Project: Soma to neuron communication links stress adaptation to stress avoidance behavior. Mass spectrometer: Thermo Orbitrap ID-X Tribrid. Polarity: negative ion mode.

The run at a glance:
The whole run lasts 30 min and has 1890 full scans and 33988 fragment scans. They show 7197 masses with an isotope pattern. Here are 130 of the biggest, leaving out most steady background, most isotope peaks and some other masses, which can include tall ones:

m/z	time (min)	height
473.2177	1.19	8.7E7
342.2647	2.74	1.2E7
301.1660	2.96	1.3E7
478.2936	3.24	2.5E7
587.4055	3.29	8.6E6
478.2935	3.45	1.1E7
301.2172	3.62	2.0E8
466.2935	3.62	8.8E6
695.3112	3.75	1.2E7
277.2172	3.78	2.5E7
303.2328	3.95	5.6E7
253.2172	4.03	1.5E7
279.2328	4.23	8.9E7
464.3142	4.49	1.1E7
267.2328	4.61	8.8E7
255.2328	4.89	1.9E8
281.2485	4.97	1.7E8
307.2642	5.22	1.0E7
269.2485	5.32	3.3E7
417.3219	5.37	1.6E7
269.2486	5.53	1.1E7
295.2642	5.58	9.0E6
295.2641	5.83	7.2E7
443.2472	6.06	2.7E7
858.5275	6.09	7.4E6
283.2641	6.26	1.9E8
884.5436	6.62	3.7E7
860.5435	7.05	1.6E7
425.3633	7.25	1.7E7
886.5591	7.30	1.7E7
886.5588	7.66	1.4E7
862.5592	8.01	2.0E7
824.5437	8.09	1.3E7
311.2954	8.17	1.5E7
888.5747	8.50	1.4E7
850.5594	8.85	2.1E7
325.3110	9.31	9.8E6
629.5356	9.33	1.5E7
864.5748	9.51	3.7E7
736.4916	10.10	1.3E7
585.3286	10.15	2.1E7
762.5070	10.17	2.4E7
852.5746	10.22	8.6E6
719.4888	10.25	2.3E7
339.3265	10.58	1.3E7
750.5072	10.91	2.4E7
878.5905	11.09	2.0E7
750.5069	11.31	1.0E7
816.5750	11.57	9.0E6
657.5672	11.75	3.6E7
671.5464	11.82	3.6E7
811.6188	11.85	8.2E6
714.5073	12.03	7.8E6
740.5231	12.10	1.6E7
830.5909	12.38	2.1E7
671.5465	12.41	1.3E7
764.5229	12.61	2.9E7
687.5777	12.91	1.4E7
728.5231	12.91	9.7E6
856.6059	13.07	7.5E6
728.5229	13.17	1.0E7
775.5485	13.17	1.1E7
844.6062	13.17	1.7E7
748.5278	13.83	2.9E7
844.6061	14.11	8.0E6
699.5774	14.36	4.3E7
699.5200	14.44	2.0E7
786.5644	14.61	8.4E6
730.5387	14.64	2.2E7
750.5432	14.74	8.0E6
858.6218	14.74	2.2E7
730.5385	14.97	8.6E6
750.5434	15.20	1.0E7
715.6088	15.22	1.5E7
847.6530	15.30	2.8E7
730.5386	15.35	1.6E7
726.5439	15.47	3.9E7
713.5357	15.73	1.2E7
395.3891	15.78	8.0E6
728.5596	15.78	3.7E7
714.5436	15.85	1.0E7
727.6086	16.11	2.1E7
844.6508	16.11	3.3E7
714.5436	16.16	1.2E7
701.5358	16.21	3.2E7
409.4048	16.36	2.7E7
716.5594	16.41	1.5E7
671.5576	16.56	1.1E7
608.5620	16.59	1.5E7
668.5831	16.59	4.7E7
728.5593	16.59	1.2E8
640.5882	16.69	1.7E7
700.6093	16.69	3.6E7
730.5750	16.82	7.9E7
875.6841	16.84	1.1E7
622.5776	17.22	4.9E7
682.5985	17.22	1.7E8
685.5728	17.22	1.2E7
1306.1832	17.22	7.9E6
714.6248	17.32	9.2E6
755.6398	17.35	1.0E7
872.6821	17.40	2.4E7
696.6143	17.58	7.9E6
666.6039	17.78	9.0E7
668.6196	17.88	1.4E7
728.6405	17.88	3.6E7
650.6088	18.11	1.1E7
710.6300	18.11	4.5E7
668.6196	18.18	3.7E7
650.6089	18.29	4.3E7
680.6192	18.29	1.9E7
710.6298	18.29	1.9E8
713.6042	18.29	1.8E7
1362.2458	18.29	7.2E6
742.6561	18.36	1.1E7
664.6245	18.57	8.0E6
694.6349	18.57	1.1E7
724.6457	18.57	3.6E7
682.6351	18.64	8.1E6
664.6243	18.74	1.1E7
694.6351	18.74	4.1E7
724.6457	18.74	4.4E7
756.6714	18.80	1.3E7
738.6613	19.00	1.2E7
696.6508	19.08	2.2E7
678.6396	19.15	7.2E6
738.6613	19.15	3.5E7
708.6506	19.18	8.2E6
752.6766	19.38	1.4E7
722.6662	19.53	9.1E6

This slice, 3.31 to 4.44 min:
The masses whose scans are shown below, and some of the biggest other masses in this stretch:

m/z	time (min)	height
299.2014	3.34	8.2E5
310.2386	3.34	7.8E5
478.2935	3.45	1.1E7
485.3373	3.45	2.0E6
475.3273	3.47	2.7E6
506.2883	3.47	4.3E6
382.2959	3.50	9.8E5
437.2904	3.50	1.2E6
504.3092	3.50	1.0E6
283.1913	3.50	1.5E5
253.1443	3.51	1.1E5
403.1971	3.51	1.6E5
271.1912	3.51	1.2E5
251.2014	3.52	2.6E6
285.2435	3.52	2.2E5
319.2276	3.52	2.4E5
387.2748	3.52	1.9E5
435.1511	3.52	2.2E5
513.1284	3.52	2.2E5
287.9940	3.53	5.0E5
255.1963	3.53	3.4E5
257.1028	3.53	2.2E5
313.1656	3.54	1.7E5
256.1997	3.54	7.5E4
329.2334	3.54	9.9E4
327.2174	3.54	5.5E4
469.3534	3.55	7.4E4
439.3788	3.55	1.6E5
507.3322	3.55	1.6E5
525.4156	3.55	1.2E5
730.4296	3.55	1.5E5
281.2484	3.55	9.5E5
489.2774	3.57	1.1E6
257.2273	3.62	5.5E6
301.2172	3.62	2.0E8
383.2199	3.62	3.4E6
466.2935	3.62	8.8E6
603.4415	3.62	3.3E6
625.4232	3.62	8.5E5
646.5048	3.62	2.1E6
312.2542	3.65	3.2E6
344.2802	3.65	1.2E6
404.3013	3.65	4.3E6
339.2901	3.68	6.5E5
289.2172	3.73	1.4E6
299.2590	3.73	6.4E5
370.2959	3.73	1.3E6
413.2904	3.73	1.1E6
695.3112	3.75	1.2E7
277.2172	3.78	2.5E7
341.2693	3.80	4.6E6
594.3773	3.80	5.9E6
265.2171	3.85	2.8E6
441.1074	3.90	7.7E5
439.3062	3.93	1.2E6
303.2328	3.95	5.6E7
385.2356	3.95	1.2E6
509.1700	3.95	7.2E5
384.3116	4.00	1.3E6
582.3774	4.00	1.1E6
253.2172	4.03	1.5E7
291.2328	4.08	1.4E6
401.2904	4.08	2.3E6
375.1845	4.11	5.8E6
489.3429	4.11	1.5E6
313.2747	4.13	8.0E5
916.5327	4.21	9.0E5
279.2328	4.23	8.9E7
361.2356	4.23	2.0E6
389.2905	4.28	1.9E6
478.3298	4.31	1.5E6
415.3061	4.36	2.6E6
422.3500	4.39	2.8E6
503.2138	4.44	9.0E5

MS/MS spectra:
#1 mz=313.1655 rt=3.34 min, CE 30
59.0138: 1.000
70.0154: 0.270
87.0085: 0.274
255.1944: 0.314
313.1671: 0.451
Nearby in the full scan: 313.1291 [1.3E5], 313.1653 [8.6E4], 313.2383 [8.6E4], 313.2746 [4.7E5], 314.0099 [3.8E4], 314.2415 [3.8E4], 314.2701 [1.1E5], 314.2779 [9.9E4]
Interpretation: Best ion formula, uncertain: C16H25O6-. (p = 0.61) The spectrum may be mixed.
Assigned peaks:
  313.1671 C16H25O6- (precursor)
  87.0085 C3H3O3-
  59.0138 C2H3O2-

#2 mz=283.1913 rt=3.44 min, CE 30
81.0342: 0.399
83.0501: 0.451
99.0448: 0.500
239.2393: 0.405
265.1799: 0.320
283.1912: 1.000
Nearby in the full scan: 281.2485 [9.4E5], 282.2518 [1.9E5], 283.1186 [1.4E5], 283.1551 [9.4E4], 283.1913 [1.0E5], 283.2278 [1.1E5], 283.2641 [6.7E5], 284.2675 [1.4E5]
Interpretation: Composition C16H27O4-; not identified further. (p = 0.99).
Assigned peaks:
  283.1912 C16H27O4- (precursor)
  265.1799 C16H25O3-
  99.0448 C5H7O2-
  83.0501 C5H7O-
  81.0342 C5H5O-

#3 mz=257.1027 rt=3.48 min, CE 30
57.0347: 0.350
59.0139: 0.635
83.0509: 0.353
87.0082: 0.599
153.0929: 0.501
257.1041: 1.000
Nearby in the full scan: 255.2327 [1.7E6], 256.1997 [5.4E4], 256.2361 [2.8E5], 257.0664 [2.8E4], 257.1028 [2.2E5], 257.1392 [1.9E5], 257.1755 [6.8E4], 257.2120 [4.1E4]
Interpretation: Composition C12H17O6-; not identified further. (p = 0.99).
Assigned peaks:
  257.1041 C12H17O6- (precursor)
  153.0929 C9H13O2-
  87.0082 C3H3O3-
  83.0509 C5H7O-
  59.0139 C2H3O2-
  57.0347 C3H5O-

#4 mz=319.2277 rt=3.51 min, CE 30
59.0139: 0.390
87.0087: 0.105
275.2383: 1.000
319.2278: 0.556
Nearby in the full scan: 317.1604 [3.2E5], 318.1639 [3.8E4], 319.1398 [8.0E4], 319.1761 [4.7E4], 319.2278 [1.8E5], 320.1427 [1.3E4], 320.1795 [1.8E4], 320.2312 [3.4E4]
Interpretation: Likely formula C20H32O3 ([M-H]-, ion C20H31O3-). (p = 0.95).
Assigned peaks:
  319.2278 C20H31O3- (precursor)
  275.2383 C19H31O-
  87.0087 C3H3O3-
  59.0139 C2H3O2-

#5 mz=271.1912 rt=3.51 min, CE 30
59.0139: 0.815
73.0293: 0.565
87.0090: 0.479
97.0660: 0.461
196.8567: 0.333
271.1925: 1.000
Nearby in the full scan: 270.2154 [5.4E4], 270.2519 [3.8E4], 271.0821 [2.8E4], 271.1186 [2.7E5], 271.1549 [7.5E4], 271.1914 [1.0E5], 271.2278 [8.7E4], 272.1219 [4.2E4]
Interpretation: Composition C15H27O4-; not identified further. (p = 0.99).
Assigned peaks:
  271.1925 C15H27O4- (precursor)
  97.0660 C6H9O-
  87.0090 C3H3O3-
  73.0293 C3H5O2-
  59.0139 C2H3O2-

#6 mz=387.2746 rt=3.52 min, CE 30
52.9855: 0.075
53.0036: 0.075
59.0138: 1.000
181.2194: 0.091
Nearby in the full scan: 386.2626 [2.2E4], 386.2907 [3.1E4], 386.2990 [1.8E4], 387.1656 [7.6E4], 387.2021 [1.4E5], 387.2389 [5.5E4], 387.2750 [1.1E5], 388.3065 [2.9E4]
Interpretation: Composition C21H39O6-; not identified further. (p = 0.90).
Assigned peaks:
  59.0138 C2H3O2-
  53.0036 C3HO-

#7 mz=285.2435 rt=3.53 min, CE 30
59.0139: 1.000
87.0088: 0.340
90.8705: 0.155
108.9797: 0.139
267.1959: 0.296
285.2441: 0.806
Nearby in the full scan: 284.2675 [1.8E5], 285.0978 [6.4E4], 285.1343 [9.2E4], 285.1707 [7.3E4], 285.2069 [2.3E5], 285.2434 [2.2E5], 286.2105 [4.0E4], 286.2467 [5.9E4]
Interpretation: Best ion formula, uncertain: C17H33O3-. This scan alone may not settle the call. (p = 0.89) The spectrum may be mixed.
Assigned peaks:
  285.2441 C17H33O3- (precursor)
  87.0088 C3H3O3-
  59.0139 C2H3O2-

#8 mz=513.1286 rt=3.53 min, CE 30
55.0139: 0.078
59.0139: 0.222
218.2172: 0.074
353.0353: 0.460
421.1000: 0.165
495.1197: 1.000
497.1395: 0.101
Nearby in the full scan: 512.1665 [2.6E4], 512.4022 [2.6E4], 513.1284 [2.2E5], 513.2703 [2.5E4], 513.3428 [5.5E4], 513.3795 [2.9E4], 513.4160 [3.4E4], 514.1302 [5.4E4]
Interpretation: Losses from the precursor: H2O to 495.1197.

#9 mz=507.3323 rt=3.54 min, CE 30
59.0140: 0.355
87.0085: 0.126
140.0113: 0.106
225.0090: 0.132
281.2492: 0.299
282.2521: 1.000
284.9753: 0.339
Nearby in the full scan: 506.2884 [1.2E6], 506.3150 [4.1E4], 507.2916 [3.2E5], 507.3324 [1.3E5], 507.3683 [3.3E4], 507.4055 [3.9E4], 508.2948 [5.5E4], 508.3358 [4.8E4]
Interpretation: Not annotated. The spectrum may be mixed.

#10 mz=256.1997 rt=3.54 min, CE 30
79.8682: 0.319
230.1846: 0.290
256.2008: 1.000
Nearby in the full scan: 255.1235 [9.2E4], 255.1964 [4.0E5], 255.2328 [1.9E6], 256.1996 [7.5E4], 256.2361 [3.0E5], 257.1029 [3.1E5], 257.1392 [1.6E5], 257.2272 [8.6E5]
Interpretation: Best ion formula, uncertain: C15H27O3-. What was isolated is the M+1 isotope of that ion. The spectrum may be mixed.

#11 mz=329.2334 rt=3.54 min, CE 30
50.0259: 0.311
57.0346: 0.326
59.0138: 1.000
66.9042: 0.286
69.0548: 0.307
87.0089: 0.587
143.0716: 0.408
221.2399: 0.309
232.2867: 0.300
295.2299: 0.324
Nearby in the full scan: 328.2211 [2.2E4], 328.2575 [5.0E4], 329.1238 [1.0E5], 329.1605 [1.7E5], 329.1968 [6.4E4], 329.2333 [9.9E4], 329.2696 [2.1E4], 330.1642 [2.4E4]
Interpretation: Best ion formula, uncertain: C18H33O5-. This scan alone may not settle the call. (p = 0.88) The spectrum may be mixed.
Assigned peaks:
  143.0716 C7H11O3-
  87.0089 C3H3O3-
  59.0138 C2H3O2-
  57.0346 C3H5O-

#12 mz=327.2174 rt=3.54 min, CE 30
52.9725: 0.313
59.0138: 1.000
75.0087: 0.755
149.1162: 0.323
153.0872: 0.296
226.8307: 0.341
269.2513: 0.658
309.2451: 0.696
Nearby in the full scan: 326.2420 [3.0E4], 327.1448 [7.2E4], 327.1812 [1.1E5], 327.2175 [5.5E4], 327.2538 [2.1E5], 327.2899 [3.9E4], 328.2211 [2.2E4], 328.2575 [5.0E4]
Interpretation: Best ion formula, uncertain: C18H31O5-. This scan alone may not settle the call. The spectrum may be mixed.

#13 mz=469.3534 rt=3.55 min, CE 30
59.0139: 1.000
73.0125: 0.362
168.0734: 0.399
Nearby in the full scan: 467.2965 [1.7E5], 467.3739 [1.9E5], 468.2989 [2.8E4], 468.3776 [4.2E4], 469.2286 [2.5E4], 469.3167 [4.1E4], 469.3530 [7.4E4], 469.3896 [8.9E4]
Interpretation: Best ion formula, uncertain: C27H49O6-. This scan alone may not settle the call. (p = 0.85) The spectrum may be mixed.
Assigned peaks:
  59.0139 C2H3O2-

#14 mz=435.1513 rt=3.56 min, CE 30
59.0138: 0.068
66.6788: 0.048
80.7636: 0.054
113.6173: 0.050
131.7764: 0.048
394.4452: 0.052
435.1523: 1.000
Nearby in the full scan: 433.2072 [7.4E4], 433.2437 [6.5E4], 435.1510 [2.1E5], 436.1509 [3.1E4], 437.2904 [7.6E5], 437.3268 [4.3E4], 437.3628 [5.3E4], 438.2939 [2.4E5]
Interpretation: Best ion formula, uncertain: C18H27O12-. This scan alone may not settle the call.

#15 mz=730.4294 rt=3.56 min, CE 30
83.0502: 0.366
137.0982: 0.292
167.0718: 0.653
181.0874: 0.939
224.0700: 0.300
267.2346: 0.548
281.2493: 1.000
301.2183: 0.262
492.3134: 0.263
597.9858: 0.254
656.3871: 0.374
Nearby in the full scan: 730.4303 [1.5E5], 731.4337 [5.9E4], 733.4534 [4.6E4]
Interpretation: Best ion formula, uncertain: C37H65NO11P-. (p = 0.64).
Assigned peaks:
  281.2493 C18H33O2-
  224.0700 C7H15NO5P-
  181.0874 C10H13O3-
  167.0718 C9H11O3-
  83.0502 C5H7O-

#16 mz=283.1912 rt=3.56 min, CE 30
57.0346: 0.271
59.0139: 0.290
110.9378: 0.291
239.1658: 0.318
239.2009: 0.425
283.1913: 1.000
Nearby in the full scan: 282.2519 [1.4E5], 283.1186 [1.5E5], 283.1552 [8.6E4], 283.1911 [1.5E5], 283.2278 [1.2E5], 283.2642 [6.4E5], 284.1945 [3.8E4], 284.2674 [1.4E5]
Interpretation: Likely formula C16H28O4 ([M-H]-, ion C16H27O4-). (p = 0.83) The spectrum may be mixed.
Ranked candidates for C16H28O4 [M-H]-:
  10-Hexyl-11,12-dioxatricyclo[7.2.1.01,6]dodecane-2,3-diol, CCCCCCC1OC23OC1CCC2CCC(O)C3O (18%)
  none of these (82%)
Assigned peaks:
  283.1913 C16H27O4- (precursor)
  239.2009 C15H27O2-
  239.1658 C14H23O3-
  59.0139 C2H3O2-
  57.0346 C3H5O-

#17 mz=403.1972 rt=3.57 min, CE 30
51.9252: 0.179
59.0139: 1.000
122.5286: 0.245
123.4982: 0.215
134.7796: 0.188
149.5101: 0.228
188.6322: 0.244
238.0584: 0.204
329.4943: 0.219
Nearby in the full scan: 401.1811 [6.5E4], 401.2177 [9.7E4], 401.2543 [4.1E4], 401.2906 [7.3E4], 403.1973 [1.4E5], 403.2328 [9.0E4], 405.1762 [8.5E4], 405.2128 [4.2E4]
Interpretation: Composition C19H31O9-; not identified further. This scan alone may not settle the call. Much of the strong signal is not assigned to this ion.

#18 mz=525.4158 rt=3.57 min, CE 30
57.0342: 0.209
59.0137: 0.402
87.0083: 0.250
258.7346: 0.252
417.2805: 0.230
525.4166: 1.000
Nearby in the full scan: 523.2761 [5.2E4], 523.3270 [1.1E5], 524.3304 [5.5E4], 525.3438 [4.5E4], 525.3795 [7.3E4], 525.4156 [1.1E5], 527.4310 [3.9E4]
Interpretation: Best ion formula, uncertain: C31H57O6-. This scan alone may not settle the call. (p = 0.82) The spectrum may be mixed.
Assigned peaks:
  525.4166 C31H57O6- (precursor)
  87.0083 C3H3O3-
  59.0137 C2H3O2-
  57.0342 C3H5O-

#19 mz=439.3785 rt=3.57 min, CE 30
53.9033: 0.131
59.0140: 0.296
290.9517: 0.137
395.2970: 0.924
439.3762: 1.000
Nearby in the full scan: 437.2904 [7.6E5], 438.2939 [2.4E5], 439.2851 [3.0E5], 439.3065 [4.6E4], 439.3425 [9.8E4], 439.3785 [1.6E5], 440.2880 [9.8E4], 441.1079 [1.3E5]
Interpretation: Best ion formula, uncertain: C27H51O4-. This scan alone may not settle the call. The spectrum may be mixed.

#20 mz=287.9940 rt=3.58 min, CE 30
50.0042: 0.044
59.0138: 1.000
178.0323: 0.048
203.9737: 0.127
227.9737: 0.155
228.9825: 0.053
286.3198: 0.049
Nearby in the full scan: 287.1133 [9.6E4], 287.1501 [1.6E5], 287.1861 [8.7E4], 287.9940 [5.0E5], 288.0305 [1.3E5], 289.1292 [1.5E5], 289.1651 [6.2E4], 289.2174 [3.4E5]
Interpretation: Losses from the precursor: C2H4O2 to 227.9737. Ranked ion formulas (unconfirmed): C8H8N3O5P2- 0.33; C10H8Cl2N3O3- 0.18.

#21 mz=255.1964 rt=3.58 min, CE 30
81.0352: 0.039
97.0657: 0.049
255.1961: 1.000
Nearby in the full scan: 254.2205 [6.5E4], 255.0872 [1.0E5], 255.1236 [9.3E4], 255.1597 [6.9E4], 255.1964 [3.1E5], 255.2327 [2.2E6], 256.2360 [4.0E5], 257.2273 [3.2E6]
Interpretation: Composition C15H27O3-; not identified further. This scan alone may not settle the call. (p = 0.94) The spectrum may be mixed.
Assigned peaks:
  255.1961 C15H27O3- (precursor)
  97.0657 C6H9O-
  81.0352 C5H5O-

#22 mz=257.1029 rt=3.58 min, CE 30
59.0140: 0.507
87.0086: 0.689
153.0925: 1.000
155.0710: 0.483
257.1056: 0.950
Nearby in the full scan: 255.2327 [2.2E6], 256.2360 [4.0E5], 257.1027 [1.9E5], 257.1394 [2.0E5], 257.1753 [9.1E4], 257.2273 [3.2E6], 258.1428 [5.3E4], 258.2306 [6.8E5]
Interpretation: Composition C12H17O6-; not identified further. (p = 0.98).
Assigned peaks:
  257.1056 C12H17O6- (precursor)
  155.0710 C8H11O3-
  153.0925 C9H13O2-
  87.0086 C3H3O3-
  59.0140 C2H3O2-

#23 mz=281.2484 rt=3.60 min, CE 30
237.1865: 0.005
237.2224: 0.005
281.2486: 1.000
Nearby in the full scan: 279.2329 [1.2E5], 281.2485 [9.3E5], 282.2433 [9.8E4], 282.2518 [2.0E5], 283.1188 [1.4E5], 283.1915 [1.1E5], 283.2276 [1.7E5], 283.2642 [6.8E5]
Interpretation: Composition C18H33O2-; not identified further. May be an in-source fragment. (p = 0.98).
Assigned peaks:
  281.2486 C18H33O2- (precursor)
  237.2224 C16H29O-
  237.1865 C15H25O2-

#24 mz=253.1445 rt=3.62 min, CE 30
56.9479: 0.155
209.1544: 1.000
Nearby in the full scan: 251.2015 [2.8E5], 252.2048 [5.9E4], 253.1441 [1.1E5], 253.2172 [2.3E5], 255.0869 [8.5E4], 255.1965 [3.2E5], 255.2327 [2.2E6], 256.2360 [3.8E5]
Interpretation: Likely formula C14H22O4 ([M-H]-, ion C14H21O4-). This scan alone may not settle the call. (p = 0.79) The spectrum may be mixed.
Ranked candidates for C14H22O4 [M-H]-:
  C=C1C(=O)OC(CCCCCCCC)C1C(=O)O (23%)
  4-methyl-2-octyl-5-oxo-2H-furan-3-carboxylic acid, CCCCCCCCC1OC(=O)C(C)=C1C(=O)O (4%)
  none of these (73%)
Assigned peaks:
  209.1544 C13H21O2-

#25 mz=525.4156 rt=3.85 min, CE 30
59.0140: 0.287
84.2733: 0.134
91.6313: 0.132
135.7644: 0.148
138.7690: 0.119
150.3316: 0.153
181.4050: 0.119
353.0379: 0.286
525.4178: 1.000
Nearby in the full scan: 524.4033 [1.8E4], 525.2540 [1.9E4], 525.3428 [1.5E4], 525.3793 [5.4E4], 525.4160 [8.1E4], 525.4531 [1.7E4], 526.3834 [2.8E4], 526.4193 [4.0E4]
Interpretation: Best ion formula, uncertain: C31H57O6-. This scan alone may not settle the call. The spectrum may be mixed.

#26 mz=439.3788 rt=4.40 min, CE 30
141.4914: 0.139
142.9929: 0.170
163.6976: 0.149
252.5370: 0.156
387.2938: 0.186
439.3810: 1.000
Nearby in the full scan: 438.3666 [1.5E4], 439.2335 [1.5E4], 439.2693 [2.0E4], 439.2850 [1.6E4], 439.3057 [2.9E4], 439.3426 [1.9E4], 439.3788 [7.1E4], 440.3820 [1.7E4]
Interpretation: Composition C27H51O4-; not identified further. This scan alone may not settle the call. The spectrum may be mixed.

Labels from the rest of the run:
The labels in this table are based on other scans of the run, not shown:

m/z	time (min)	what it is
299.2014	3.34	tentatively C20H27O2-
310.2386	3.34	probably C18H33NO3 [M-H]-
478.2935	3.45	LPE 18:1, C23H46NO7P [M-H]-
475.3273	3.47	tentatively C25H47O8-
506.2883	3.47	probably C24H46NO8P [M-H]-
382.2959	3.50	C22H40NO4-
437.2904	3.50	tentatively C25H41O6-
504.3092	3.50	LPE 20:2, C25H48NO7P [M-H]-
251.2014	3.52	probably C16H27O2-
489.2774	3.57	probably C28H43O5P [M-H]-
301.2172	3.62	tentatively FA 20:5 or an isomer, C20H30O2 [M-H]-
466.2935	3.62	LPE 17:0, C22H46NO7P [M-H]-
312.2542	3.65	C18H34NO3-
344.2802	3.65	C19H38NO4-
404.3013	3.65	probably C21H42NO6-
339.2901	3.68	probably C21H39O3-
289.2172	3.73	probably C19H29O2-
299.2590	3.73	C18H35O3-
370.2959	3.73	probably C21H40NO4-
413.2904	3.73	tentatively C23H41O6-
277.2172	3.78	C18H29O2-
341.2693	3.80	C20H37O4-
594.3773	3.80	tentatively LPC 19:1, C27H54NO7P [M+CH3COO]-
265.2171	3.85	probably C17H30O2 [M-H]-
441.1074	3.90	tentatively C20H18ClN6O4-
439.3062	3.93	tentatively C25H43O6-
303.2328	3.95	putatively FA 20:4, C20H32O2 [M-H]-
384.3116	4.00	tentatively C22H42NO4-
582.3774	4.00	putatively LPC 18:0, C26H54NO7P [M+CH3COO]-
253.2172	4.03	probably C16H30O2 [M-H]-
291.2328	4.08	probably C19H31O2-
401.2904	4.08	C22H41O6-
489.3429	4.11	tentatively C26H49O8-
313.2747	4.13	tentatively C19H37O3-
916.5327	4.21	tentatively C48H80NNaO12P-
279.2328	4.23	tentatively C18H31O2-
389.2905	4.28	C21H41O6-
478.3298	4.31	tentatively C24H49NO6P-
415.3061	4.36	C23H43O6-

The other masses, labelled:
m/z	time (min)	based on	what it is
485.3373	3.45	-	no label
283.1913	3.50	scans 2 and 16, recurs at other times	probably C16H28O4 [M-H]- (the spectrum may be mixed) (perhaps background, or a peak's tail)
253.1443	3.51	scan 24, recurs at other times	probably C14H22O4 [M-H]- (the spectrum may be mixed) (perhaps background, or a peak's tail)
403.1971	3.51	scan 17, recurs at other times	probably C19H31O9- (the spectrum may be mixed) (perhaps background, or a peak's tail)
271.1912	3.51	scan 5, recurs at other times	C15H27O4- (perhaps background, or a peak's tail)
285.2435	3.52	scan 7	tentatively C17H33O3- (the spectrum may be mixed)
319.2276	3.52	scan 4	probably C20H32O3 [M-H]-
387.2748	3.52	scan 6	C21H39O6-
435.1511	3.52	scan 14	tentatively C18H27O12-
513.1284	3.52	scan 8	no label
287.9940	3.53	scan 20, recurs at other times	no label (perhaps background, or a peak's tail)
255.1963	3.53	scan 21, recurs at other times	probably C15H27O3- (the spectrum may be mixed) (perhaps background, or a peak's tail)
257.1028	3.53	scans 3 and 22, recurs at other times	C12H17O6- (perhaps background, or a peak's tail)
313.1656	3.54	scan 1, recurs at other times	tentatively C16H25O6- (the spectrum may be mixed) (perhaps background, or a peak's tail)
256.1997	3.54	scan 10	perhaps an isotope peak of C15H27O3-
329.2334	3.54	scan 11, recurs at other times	tentatively C18H33O5- (the spectrum may be mixed) (perhaps background, or a peak's tail)
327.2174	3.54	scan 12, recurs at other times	tentatively C18H31O5- (the spectrum may be mixed) (perhaps background, or a peak's tail)
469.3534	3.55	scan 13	tentatively C27H49O6- (the spectrum may be mixed)
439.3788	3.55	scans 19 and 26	tentatively C27H51O4- (the spectrum may be mixed)
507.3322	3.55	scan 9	no label
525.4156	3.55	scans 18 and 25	tentatively C31H57O6- (the spectrum may be mixed)
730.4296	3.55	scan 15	tentatively C37H65NO11P-
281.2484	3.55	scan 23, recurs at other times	C18H33O2- (perhaps background, or a peak's tail)
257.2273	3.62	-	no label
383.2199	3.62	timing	probably [M-H+CH3COONa]- of the molecule that gives 301.2172 (tentatively FA 20:5 or an isomer)
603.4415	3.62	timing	probably [2M-H]- of the molecule that gives 301.2172 (tentatively FA 20:5 or an isomer)
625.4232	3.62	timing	probably [2M+Na-2H]- of the molecule that gives 301.2172 (tentatively FA 20:5 or an isomer)
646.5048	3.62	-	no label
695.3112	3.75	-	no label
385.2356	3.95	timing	probably [M-H+CH3COONa]- of the molecule that gives 303.2328 (putatively FA 20:4)
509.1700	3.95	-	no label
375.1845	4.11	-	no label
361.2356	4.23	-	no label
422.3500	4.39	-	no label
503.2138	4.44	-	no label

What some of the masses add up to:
- At 3.62 min, 4 masses probably come from one molecule, tentatively FA 20:5 or an isomer (C20H30O2): 301.2172 [M-H]-, 383.2199 [M-H+CH3COONa]-, 603.4415 [2M-H]- and 625.4232 [2M+Na-2H]-.
- At 3.95 min, 2 masses probably come from one molecule, putatively FA 20:4 (C20H32O2): 303.2328 [M-H]- and 385.2356 [M-H+CH3COONa]-.